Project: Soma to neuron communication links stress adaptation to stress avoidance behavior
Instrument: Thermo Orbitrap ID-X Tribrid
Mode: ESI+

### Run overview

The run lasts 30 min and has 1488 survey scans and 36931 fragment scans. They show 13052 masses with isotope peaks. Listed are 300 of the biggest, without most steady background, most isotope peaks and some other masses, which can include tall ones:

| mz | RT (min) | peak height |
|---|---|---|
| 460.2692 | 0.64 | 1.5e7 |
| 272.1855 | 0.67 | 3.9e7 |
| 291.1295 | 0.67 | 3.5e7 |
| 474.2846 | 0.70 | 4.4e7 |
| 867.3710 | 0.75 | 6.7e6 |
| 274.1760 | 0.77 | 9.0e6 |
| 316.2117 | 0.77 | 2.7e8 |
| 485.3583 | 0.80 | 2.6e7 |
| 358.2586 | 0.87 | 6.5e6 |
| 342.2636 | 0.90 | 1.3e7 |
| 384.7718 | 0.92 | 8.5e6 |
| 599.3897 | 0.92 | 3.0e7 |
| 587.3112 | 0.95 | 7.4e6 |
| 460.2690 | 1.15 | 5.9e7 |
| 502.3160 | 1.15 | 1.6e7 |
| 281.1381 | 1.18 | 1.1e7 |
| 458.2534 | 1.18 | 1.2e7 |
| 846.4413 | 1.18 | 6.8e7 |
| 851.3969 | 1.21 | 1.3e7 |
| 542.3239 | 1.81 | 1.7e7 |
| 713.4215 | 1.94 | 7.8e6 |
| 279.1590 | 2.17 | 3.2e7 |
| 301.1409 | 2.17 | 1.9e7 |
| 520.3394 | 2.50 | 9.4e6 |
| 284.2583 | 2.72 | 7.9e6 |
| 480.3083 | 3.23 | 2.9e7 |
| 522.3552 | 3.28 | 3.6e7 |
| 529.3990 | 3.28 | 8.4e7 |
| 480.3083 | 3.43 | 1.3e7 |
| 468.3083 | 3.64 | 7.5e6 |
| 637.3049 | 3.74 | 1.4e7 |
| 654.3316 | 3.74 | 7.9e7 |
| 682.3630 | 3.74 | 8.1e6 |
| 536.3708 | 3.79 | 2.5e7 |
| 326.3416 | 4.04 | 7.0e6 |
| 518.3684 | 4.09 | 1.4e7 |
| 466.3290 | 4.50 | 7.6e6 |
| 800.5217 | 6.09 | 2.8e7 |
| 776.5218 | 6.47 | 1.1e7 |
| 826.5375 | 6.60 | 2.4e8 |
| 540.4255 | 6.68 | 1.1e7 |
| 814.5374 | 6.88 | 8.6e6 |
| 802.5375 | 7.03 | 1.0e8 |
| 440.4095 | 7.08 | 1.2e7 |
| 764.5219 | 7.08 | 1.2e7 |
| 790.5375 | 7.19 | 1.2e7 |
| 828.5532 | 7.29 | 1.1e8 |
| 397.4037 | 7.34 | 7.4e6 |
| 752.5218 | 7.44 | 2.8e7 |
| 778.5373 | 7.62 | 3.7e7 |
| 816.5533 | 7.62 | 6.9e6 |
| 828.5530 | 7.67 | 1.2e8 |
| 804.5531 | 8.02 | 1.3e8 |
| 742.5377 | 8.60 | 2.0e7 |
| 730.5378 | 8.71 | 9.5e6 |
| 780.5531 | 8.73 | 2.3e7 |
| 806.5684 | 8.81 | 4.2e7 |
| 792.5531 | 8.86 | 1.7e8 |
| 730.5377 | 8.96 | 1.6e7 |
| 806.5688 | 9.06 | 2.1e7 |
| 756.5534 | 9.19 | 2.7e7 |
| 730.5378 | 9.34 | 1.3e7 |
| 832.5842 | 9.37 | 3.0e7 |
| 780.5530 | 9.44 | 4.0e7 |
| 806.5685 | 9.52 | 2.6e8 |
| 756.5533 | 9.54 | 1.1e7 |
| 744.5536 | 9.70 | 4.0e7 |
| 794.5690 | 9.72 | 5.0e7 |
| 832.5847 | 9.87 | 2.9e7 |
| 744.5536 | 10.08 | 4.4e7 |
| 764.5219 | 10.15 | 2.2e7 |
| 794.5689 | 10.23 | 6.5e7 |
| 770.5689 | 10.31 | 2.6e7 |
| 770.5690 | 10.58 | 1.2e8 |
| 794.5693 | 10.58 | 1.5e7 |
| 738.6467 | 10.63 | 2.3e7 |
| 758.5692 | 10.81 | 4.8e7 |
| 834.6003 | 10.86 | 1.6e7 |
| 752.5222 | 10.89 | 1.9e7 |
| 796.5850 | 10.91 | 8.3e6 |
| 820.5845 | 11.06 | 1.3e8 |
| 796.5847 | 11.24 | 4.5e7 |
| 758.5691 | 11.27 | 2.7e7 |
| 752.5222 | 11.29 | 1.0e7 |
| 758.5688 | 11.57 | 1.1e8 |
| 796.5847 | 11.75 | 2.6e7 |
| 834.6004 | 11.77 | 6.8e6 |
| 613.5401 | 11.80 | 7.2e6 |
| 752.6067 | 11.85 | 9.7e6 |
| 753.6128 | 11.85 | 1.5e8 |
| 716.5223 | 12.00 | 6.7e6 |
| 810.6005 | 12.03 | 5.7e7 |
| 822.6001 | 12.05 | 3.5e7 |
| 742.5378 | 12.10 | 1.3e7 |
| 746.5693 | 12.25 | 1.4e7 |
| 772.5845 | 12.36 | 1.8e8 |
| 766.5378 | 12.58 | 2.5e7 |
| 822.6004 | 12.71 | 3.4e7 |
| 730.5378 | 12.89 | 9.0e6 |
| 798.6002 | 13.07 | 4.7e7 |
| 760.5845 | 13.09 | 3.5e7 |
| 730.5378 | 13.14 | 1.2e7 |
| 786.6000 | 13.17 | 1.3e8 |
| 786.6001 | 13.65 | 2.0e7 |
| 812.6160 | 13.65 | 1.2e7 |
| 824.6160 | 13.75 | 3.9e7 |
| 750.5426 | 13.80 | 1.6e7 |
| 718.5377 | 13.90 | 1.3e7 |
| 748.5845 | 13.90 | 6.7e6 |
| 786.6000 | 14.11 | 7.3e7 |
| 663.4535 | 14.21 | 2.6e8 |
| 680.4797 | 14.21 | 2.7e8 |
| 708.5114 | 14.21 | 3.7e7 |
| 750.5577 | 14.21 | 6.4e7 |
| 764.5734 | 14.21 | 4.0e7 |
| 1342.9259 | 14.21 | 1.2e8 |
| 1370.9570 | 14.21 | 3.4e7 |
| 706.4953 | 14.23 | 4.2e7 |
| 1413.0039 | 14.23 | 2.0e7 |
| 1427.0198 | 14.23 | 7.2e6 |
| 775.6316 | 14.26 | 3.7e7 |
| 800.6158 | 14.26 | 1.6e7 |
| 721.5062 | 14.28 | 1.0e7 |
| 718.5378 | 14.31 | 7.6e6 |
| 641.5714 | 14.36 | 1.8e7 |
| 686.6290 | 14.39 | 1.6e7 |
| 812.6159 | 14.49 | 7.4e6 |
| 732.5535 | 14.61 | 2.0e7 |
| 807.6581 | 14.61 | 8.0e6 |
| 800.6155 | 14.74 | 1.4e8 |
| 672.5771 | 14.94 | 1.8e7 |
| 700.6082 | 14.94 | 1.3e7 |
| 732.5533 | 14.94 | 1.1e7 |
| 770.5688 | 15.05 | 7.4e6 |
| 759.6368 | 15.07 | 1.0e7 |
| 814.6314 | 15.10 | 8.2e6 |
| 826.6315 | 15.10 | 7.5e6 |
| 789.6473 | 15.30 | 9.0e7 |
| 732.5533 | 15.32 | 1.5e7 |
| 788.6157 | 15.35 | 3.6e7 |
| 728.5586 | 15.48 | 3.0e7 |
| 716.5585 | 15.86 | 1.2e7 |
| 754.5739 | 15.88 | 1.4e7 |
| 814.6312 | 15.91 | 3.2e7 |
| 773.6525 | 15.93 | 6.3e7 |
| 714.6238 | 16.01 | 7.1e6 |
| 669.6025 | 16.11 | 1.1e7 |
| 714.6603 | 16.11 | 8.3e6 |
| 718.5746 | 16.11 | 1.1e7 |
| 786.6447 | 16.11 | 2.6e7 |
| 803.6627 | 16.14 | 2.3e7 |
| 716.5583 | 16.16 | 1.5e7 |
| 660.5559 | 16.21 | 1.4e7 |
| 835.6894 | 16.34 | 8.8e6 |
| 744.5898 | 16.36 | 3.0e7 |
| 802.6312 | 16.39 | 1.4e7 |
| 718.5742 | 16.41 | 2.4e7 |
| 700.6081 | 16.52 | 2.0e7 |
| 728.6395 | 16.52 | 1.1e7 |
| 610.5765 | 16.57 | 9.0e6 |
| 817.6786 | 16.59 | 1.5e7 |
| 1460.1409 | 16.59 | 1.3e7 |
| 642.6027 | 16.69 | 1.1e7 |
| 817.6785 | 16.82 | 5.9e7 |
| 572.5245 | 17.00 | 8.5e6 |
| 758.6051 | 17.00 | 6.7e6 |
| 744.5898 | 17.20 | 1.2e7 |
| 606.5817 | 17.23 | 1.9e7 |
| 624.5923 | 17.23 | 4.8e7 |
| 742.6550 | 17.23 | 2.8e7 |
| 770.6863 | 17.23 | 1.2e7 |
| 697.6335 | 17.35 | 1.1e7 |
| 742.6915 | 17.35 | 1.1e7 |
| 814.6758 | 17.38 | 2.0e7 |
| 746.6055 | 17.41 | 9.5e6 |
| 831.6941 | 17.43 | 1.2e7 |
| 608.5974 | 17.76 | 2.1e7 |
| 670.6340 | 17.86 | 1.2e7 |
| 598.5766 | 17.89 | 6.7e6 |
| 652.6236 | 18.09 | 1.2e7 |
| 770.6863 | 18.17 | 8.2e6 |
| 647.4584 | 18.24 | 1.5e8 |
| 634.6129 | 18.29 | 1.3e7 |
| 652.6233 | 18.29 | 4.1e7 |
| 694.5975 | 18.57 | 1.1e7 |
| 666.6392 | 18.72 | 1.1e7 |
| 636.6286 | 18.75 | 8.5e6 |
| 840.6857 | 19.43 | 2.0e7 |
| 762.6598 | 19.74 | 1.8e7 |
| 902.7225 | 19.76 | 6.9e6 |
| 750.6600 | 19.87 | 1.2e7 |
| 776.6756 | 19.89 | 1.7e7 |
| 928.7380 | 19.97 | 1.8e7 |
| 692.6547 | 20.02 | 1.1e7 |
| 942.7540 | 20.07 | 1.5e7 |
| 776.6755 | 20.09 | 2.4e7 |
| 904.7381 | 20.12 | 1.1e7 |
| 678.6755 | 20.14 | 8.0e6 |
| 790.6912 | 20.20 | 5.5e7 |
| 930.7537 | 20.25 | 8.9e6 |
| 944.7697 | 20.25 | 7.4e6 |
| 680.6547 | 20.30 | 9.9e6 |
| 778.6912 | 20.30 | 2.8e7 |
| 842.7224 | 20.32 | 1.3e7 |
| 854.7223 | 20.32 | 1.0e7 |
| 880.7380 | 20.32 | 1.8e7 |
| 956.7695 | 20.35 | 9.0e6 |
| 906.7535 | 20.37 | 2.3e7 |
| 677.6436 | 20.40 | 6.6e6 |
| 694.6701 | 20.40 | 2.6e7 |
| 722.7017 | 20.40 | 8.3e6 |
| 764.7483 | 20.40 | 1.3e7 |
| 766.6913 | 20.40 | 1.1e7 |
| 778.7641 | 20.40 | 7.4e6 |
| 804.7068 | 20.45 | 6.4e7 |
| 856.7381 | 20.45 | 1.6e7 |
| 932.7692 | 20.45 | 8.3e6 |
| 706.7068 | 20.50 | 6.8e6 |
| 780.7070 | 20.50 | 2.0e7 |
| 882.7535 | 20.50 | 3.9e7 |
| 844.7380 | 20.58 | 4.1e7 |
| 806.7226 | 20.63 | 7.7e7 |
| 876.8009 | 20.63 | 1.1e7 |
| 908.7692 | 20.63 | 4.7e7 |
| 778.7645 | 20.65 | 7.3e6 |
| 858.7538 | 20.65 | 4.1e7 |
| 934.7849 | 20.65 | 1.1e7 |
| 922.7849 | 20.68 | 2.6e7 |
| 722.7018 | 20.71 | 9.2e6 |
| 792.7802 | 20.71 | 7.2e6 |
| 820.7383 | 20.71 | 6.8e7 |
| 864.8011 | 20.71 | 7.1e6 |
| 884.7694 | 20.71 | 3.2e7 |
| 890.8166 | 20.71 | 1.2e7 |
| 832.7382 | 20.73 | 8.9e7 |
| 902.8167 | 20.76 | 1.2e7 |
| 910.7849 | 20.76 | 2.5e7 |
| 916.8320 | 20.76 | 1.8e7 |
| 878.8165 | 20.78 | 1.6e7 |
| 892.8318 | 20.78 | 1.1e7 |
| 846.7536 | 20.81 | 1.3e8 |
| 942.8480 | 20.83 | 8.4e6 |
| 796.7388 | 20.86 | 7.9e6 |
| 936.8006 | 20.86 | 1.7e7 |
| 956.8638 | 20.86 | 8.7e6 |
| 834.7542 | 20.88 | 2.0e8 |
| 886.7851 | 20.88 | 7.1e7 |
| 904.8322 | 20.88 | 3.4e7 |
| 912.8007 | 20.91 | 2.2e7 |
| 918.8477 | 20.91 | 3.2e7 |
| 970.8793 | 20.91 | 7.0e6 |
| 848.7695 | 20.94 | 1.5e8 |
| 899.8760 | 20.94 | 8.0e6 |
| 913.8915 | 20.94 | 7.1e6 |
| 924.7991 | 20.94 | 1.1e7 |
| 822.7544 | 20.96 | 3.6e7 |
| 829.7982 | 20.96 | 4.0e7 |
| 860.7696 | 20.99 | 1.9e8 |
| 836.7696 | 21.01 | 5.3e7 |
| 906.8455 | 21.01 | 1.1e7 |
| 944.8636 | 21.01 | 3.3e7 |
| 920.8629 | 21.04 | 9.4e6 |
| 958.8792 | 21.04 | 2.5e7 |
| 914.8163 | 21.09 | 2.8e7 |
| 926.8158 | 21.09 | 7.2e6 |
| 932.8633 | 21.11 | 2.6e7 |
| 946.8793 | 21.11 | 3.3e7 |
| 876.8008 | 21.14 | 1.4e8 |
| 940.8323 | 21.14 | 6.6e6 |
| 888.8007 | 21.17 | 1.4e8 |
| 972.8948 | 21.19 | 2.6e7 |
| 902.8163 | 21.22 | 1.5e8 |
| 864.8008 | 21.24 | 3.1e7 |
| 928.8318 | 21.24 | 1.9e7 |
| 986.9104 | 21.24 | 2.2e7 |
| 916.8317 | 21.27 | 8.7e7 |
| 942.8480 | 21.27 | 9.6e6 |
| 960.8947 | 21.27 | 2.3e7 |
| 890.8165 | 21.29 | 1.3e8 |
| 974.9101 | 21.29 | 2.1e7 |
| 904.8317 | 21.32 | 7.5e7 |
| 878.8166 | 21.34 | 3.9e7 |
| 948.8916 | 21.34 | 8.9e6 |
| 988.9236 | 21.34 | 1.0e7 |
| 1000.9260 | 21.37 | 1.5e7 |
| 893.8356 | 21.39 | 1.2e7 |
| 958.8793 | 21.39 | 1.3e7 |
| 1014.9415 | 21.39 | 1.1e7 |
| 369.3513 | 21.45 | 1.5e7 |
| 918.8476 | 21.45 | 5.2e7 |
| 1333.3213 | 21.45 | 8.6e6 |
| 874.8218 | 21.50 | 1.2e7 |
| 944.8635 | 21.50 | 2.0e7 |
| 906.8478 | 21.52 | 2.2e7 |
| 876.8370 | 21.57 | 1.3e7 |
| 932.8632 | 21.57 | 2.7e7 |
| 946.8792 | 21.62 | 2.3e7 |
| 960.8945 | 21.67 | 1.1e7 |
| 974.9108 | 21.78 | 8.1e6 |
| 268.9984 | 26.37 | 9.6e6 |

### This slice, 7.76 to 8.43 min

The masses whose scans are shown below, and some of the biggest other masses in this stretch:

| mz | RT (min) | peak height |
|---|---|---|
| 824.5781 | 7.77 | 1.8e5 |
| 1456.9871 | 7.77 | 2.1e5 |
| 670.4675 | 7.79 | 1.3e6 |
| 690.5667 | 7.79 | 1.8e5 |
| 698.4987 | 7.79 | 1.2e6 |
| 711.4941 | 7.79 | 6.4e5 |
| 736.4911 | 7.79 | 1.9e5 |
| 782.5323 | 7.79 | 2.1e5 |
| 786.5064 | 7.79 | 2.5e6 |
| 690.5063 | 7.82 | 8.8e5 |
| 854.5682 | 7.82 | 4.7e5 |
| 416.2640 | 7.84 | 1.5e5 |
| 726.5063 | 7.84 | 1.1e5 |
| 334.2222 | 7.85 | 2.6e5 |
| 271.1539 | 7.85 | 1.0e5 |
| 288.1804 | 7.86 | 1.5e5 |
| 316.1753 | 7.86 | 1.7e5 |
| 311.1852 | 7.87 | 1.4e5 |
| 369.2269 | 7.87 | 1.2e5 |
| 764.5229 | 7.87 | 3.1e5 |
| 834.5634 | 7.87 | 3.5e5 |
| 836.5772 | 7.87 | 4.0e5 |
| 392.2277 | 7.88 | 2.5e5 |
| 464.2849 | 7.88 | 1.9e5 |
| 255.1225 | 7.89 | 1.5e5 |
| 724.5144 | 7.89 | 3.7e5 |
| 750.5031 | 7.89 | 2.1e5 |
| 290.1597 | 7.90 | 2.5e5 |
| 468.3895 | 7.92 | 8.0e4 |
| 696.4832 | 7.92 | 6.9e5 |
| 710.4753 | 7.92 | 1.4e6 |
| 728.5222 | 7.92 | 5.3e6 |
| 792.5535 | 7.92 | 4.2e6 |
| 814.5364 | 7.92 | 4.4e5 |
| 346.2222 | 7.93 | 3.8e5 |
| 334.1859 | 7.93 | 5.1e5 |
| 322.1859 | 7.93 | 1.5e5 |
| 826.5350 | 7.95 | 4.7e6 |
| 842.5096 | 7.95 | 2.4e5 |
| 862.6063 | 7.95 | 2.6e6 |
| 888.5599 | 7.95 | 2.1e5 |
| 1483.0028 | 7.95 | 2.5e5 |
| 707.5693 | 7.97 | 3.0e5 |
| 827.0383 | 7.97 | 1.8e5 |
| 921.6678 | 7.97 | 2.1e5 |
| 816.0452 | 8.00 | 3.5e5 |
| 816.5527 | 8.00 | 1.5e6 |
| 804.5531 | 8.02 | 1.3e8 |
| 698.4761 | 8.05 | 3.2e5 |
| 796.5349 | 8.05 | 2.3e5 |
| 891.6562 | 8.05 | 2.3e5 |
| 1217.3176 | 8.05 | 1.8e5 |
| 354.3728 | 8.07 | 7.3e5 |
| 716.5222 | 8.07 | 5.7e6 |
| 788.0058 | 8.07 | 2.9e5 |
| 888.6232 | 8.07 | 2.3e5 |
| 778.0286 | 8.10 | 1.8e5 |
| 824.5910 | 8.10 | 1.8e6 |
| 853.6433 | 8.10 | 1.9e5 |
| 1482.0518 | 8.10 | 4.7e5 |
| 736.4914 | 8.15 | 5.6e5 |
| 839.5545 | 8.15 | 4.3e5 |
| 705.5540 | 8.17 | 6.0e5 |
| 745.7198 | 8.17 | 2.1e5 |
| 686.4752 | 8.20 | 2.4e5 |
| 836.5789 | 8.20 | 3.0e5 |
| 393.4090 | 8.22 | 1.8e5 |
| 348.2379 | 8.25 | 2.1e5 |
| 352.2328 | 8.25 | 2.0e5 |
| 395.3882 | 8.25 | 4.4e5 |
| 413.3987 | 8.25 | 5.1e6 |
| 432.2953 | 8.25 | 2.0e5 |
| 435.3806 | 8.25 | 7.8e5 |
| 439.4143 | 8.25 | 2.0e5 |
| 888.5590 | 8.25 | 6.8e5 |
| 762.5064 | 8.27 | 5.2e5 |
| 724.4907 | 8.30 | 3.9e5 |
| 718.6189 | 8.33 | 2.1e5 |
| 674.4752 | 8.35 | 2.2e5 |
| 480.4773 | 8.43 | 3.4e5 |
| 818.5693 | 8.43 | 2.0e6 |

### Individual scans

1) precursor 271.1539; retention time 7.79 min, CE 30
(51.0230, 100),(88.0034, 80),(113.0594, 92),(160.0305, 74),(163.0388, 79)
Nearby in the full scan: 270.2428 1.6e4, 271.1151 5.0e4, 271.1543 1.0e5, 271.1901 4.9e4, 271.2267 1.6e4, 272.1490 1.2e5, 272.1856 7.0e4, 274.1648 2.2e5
Ion formula probably C14H23O5+. Another ion of the same compound would help confirm this. Some main peaks are unassigned, so the spectrum may be mixed. The spectrum may be mixed.

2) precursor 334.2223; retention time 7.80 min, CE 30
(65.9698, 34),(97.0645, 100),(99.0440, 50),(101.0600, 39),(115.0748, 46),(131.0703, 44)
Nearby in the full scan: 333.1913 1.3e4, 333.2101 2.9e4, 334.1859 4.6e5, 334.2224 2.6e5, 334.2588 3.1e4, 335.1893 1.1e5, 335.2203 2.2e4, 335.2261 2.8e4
Ion formula probably C16H32NO6+. The spectrum may be mixed.
Fragment ions: 97.0645 C6H9O+ | 99.0440 C5H7O2+ | 101.0600 C5H9O2+ | 115.0748 C6H11O2+ | 131.0703 C6H11O3+

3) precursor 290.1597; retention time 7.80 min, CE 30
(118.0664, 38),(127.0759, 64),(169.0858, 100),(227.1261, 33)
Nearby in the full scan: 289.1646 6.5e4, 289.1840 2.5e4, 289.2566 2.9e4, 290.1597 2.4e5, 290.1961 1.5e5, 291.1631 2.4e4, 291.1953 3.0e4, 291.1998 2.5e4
Ion formula probably C13H24NO6+.
Fragment ions: 127.0759 C7H11O2+ | 169.0858 C9H13O3+
Ranked candidates for C13H23NO6 [M+H]+: diethyl 2-[(2S)-4-methyl-1-nitropentan-2-yl]propanedioate, CCOC(=O)C(C(=O)OCC)C(CC(C)C)C[N+](=O)[O-], p=18% | not listed, p=82%

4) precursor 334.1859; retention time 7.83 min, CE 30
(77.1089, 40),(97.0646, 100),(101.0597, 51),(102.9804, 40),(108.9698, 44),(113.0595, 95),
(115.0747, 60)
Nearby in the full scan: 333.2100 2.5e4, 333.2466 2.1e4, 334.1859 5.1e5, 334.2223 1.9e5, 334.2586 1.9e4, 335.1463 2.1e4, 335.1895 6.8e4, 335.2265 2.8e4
Ion formula probably C15H28NO7+.
Fragment ions: 97.0646 C6H9O+ | 101.0597 C5H9O2+ | 113.0595 C6H9O2+ | 115.0747 C6H11O2+

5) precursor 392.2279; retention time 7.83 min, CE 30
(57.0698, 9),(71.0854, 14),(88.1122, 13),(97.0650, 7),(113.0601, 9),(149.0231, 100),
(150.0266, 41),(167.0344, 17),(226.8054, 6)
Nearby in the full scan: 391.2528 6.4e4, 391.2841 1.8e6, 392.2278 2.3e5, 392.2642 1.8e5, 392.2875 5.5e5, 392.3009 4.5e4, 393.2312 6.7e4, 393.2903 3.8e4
Ion formula probably C18H34NO8+. This spectrum alone may not be enough to confirm it. The spectrum may be mixed.
Fragment ions: 57.0698 C4H9+ | 71.0854 C5H11+ | 97.0650 C6H9O+ | 113.0601 C6H9O2+ | 149.0231 C8H5O3+ | 167.0344 C8H7O4+

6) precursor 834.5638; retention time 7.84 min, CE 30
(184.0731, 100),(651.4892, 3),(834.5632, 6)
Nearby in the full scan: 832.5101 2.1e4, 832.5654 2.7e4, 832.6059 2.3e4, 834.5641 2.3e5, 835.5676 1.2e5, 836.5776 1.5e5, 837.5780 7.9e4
Ion formula C45H82NNaO9P+; adduct and structure open. Likely class: Glycerophospholipids. Another ion of the same compound would help confirm this.

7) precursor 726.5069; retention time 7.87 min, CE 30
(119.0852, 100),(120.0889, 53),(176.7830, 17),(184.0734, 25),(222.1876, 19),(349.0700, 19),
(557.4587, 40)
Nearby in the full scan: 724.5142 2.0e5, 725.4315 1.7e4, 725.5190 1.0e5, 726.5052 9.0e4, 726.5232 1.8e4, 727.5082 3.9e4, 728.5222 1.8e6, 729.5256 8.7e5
Tentatively the lipid PC 32:3;O (C40H74NO9P, [M+H-H2O]+).
Fragment ions: 119.0852 C9H11+ | 184.0734 C5H15NO4P+ | 557.4587 C39H59NO+•

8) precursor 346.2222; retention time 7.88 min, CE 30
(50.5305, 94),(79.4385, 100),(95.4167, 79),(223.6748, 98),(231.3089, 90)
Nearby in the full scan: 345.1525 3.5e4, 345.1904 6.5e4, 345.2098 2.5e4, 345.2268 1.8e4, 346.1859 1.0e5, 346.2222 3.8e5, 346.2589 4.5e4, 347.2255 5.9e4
Ion formula probably C17H32NO6+. A better scan would help confirm this. Some main peaks are unassigned, so the spectrum may be mixed.

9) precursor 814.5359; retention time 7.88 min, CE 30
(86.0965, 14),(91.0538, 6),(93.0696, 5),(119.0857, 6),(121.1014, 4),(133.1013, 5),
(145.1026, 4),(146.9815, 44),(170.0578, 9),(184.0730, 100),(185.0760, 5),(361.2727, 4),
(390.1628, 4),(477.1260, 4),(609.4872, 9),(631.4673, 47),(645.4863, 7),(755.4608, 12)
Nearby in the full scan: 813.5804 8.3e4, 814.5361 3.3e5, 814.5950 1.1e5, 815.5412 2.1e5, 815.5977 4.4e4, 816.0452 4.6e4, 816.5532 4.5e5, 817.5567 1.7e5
Ion formula C45H78NNaO8P+; adduct and structure open. Likely class: Glycerophospholipids. A better scan would help confirm this.
Fragment ions: 86.0965 C5H12N+ | 91.0538 C7H7+ | 93.0696 C7H9+ | 119.0857 C9H11+ | 121.1014 C9H13+ | 133.1013 C10H13+ | 146.9815 C2H5NaO4P+ | 609.4872 C40H65O4+ | 645.4863 C43H65O4+ | 755.4608 C42H69NaO8P+

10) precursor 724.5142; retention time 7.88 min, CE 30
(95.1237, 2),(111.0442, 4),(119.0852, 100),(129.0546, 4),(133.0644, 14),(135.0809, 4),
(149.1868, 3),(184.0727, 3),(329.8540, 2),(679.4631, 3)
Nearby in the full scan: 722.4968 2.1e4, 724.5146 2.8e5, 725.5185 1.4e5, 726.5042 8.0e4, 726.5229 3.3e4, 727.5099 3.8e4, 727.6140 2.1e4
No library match. Tentative formulas, best first: C44H70NO7+ 0.58. Top candidate: [M+H]+ of C44H69NO7. Assuming C44H70NO7+: assigned product ions: 133.0644 C9H9O+, 129.0546 C6H9O3+, 119.0852 C9H11+, 111.0442 C6H7O2+.

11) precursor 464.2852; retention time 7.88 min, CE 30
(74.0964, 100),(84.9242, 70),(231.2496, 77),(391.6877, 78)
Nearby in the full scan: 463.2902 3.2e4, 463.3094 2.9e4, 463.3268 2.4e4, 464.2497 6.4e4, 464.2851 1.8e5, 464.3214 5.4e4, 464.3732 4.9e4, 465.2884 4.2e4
Ion formula probably C22H42NO9+. Another ion of the same compound would help confirm this. Some main peaks are unassigned, so the spectrum may be mixed.

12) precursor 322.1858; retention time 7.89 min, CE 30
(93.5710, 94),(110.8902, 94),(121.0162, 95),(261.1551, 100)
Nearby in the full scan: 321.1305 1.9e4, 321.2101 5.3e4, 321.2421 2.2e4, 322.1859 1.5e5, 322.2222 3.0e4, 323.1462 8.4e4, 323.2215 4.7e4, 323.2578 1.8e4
Ion formula probably C14H28NO7+. A better scan would help confirm this.

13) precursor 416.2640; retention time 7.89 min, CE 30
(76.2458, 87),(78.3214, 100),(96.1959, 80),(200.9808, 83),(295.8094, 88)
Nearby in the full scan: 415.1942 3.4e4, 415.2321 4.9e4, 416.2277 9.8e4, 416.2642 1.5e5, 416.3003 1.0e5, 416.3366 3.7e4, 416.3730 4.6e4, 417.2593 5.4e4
Ion formula probably C21H38NO7+. Another ion of the same compound would help confirm this. Some main peaks are unassigned, so the spectrum may be mixed. The spectrum may be mixed.

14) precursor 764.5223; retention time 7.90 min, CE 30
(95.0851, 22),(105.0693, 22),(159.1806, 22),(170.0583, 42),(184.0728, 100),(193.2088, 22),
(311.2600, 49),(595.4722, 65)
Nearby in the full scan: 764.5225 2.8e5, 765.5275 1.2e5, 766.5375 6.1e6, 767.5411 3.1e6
Ion formula C43H75NO8P+; adduct and structure open. Likely class: Glycerophospholipids.
Fragment ions: 95.0851 C7H11+ | 105.0693 C8H9+ | 170.0583 C4H13NO4P+ | 184.0728 C5H15NO4P+ | 311.2600 C22H33N+• | 595.4722 C39H63O4+

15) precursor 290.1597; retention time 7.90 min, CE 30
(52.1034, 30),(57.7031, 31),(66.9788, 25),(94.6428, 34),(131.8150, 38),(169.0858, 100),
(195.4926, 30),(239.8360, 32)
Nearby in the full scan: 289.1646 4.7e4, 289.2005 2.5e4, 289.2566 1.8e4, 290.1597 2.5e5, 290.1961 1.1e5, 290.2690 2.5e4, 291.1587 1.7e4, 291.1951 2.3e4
Ion formula C13H24NO6+; adduct and structure open. A better scan would help confirm this. Some main peaks are unassigned, so the spectrum may be mixed.

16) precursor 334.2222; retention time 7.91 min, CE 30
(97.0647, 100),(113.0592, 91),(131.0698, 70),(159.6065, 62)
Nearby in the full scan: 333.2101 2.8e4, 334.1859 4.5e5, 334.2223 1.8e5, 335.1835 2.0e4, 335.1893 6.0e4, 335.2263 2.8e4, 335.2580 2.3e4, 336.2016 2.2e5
Ion formula C16H32NO6+; adduct and structure open. The spectrum may be mixed.
Fragment ions: 97.0647 C6H9O+ | 113.0592 C6H9O2+ | 131.0698 C6H11O3+

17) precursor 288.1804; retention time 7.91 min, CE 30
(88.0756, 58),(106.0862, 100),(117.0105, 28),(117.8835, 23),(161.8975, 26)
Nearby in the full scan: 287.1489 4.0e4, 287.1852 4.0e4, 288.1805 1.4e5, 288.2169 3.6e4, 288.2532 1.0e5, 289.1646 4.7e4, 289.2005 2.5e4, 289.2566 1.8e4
Ion formula C14H26NO5+; adduct and structure open.
Fragment ions: 88.0756 C4H10NO+ | 106.0862 C4H12NO2+

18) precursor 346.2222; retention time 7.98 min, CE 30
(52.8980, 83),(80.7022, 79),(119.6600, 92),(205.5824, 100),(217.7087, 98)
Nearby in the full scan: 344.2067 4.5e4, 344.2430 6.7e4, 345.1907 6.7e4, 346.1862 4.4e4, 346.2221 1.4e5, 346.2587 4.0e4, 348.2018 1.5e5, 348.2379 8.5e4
Ion formula probably C17H32NO6+. A better scan would help confirm this. Some main peaks are unassigned, so the spectrum may be mixed.

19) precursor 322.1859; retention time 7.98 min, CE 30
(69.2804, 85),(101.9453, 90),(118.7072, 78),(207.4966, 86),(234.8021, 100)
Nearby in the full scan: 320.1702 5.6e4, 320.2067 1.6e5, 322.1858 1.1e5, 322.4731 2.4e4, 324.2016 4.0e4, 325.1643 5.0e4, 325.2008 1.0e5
Ion formula probably C14H28NO7+. A better scan would help confirm this. Some main peaks are unassigned, so the spectrum may be mixed.

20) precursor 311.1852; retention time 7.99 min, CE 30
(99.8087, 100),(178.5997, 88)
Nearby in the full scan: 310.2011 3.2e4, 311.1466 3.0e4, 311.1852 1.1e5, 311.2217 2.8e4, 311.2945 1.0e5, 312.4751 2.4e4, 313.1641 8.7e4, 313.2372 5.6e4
Ion formula probably C17H27O5+. Another ion of the same compound would help confirm this. Some main peaks are unassigned, so the spectrum may be mixed. The spectrum may be mixed.

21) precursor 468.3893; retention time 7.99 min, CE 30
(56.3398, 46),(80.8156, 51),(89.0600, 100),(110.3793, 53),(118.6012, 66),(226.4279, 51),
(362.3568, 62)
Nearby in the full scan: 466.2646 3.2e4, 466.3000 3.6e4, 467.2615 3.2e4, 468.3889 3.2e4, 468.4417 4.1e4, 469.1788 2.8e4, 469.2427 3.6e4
Ion formula probably C24H54NO7+. A better scan would help confirm this. Some main peaks are unassigned, so the spectrum may be mixed. The spectrum may be mixed.

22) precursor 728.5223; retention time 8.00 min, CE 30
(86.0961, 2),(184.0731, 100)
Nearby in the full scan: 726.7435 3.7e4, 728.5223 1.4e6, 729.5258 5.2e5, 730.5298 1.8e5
Lipid PC 32:3 (C40H74NO8P, [M+H]+); chains and positions are not fixed.
Fragment ions: 184.0731 C5H15NO4P+

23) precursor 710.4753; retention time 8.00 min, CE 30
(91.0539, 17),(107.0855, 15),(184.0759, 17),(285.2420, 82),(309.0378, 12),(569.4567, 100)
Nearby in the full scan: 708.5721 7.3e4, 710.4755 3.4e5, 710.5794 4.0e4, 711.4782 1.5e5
Ion formula C39H69NO8P+; adduct and structure open. Likely class: Glycerophospholipids.
Fragment ions: 91.0539 C7H7+ | 107.0855 C8H11+ | 184.0759 C12H10NO+ | 285.2420 C17H33O3+ | 569.4567 C37H61O4+

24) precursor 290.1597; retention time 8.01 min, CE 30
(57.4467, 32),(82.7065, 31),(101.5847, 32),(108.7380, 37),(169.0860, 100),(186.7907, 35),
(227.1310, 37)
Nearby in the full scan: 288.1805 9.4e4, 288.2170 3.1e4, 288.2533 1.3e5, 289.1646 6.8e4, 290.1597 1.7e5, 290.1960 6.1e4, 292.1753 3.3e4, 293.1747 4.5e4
Ion formula C13H24NO6+; adduct and structure open. Some main peaks are unassigned, so the spectrum may be mixed.

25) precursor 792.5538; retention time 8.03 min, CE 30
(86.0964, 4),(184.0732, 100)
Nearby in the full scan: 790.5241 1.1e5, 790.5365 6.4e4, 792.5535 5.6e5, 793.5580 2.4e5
Ion formula probably C45H79NO8P+.
Fragment ions: 184.0732 C5H15NO4P+

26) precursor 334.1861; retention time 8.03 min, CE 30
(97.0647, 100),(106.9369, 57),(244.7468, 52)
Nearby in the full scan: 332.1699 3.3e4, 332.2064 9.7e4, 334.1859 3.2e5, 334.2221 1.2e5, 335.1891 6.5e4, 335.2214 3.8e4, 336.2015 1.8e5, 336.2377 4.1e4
Ion formula C15H28NO7+; adduct and structure open. A better scan would help confirm this. Some main peaks are unassigned, so the spectrum may be mixed.

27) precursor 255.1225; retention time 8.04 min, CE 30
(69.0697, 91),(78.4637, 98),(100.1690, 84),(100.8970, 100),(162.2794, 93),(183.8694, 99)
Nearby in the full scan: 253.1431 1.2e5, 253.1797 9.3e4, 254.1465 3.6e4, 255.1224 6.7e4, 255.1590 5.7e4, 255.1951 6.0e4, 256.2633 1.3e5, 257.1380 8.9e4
Ion formula probably C13H19O5+. A better scan would help confirm this. Some main peaks are unassigned, so the spectrum may be mixed. The spectrum may be mixed.

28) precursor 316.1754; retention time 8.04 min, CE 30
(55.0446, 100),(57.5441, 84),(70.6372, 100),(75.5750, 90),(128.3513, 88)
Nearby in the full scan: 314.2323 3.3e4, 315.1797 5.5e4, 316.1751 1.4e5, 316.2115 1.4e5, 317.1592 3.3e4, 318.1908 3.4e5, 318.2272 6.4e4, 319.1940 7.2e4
Ion formula probably C15H26NO6+. A better scan would help confirm this. Some main peaks are unassigned, so the spectrum may be mixed. The spectrum may be mixed.

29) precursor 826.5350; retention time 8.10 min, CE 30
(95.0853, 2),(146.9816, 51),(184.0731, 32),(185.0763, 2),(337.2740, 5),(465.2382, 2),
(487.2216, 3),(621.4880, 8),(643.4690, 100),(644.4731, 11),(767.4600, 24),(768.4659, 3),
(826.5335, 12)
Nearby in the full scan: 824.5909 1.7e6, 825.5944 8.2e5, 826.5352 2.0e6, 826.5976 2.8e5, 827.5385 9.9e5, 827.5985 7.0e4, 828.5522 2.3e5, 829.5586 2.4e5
Ion C46H78NNaO8P+, likely [M+Na]+ of C46H78NO8P; structure open. Likely class: Glycerophospholipids.
Fragment ions: 146.9816 C2H5NaO4P+ | 337.2740 C21H37O3+ | 621.4880 C41H65O4+ | 767.4600 C43H69NaO8P+ | 826.5335 precursor

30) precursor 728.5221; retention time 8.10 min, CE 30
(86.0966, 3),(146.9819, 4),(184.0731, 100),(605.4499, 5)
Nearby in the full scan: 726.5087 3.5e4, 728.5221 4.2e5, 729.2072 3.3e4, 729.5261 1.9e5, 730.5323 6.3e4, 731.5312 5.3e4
Lipid PC 32:3 (C40H74NO8P, [M+H]+); chains and positions are not fixed.
Fragment ions: 184.0731 C5H15NO4P+

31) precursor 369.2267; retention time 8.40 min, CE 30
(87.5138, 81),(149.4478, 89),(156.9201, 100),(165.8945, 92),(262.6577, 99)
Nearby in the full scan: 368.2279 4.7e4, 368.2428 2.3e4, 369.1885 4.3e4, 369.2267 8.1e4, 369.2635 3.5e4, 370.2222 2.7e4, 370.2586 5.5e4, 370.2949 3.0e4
Ion formula probably C20H33O6+. Another ion of the same compound would help confirm this. Some main peaks are unassigned, so the spectrum may be mixed. The spectrum may be mixed.

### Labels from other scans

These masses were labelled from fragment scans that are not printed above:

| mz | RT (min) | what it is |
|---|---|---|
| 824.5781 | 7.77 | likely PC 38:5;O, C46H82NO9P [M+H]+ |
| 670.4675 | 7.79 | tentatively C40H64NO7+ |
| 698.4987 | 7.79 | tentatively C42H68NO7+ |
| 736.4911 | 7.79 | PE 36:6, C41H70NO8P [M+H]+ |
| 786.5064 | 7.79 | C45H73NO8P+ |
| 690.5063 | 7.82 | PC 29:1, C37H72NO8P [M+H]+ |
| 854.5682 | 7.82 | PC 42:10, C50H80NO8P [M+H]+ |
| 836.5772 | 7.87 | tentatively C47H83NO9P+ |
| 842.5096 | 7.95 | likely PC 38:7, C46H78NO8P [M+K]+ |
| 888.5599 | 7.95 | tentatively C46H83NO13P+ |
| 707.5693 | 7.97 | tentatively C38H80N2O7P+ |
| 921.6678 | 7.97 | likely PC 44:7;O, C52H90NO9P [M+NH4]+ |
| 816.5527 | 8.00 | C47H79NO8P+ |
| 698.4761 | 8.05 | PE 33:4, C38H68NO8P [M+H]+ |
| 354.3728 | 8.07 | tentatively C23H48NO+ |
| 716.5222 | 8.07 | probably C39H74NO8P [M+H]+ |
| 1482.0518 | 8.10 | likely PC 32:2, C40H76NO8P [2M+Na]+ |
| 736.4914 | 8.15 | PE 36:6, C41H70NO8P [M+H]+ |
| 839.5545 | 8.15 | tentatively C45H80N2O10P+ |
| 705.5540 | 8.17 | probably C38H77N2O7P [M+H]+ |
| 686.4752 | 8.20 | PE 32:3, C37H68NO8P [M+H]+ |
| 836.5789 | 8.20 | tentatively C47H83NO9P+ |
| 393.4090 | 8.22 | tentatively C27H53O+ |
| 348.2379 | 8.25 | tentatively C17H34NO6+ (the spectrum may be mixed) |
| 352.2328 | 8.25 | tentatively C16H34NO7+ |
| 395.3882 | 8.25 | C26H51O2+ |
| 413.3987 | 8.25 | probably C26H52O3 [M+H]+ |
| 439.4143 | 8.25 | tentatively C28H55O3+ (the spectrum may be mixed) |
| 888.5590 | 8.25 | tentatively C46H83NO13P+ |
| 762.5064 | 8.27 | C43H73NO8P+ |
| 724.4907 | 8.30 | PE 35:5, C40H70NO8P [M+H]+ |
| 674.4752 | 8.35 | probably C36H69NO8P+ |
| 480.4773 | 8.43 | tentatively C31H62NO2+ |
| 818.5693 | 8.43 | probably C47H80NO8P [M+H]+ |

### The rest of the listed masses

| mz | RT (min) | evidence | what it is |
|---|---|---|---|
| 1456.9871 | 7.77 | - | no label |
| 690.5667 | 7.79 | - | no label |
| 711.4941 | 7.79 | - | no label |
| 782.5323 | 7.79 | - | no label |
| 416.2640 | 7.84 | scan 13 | tentatively C21H38NO7+ (the spectrum may be mixed) |
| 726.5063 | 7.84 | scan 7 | tentatively PC 32:3;O, C40H74NO9P [M+H-H2O]+ |
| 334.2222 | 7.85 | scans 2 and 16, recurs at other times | tentatively C16H32NO6+ (the spectrum may be mixed) (perhaps background, or a peak's tail) |
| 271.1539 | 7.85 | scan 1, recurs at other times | tentatively C14H23O5+ (the spectrum may be mixed) (perhaps background, or a peak's tail) |
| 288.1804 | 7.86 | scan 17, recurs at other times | C14H26NO5+ (perhaps background, or a peak's tail) |
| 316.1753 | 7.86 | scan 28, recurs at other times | tentatively C15H26NO6+ (the spectrum may be mixed) (perhaps background, or a peak's tail) |
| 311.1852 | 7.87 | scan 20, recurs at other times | tentatively C17H27O5+ (the spectrum may be mixed) (perhaps background, or a peak's tail) |
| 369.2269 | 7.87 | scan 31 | tentatively C20H33O6+ (the spectrum may be mixed) |
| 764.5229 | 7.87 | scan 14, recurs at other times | C43H75NO8P+ (perhaps background, or a peak's tail) |
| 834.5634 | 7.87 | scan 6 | probably C45H82NNaO9P+ |
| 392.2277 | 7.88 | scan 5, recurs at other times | tentatively C18H34NO8+ (the spectrum may be mixed) (perhaps background, or a peak's tail) |
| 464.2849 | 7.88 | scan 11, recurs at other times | tentatively C22H42NO9+ (the spectrum may be mixed) (perhaps background, or a peak's tail) |
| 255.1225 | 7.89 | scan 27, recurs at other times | tentatively C13H19O5+ (the spectrum may be mixed) (perhaps background, or a peak's tail) |
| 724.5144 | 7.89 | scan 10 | no label |
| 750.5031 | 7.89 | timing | probably [M+Na]+ of the molecule that gives 728.5222 (PC 32:3) |
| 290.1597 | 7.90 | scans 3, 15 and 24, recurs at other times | tentatively C13H24NO6+ (perhaps background, or a peak's tail) |
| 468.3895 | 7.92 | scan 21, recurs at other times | tentatively C24H54NO7+ (the spectrum may be mixed) (perhaps background, or a peak's tail) |
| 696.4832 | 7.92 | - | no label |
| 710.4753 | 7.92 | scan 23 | C39H69NO8P+ |
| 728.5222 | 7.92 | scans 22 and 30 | PC 32:3, C40H74NO8P [M+H]+ |
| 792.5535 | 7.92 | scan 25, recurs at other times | tentatively C45H79NO8P+ (perhaps background, or a peak's tail) |
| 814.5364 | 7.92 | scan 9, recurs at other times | probably C45H78NNaO8P+ (perhaps background, or a peak's tail) |
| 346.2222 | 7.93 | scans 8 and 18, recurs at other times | tentatively C17H32NO6+ (the spectrum may be mixed) (perhaps background, or a peak's tail) |
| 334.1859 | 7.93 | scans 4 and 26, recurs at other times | tentatively C15H28NO7+ (perhaps background, or a peak's tail) |
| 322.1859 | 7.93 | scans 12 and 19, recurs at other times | tentatively C14H28NO7+ (perhaps background, or a peak's tail) |
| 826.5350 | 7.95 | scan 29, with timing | probably [M+Na]+ of the molecule that gives 842.5096 (likely PC 38:7) |
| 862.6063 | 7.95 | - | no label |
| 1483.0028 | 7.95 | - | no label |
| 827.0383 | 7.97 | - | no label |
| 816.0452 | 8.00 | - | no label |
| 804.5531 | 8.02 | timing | probably [M+H]+ of the molecule that gives 842.5096 (likely PC 38:7) |
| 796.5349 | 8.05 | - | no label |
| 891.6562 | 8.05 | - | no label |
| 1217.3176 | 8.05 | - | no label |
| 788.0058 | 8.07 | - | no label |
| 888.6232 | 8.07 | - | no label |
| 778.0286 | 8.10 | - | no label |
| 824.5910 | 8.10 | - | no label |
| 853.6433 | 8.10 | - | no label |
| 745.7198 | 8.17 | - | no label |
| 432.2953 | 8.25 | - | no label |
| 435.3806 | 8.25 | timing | probably [M+Na]+ of the molecule that gives 413.3987 (C26H52O3) |
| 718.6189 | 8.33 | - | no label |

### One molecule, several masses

- At 7.92 min, 2 masses probably come from one molecule, PC 32:3 (C40H74NO8P): 728.5222 [M+H]+ and 750.5031 [M+Na]+.
- At 7.95 min, 3 masses probably come from one molecule, likely PC 38:7 (C46H78NO8P): 842.5096 [M+K]+, 804.5531 [M+H]+ and 826.5350 [M+Na]+.
- At 8.25 min, 2 masses probably come from one molecule, C26H52O3: 413.3987 [M+H]+ and 435.3806 [M+Na]+.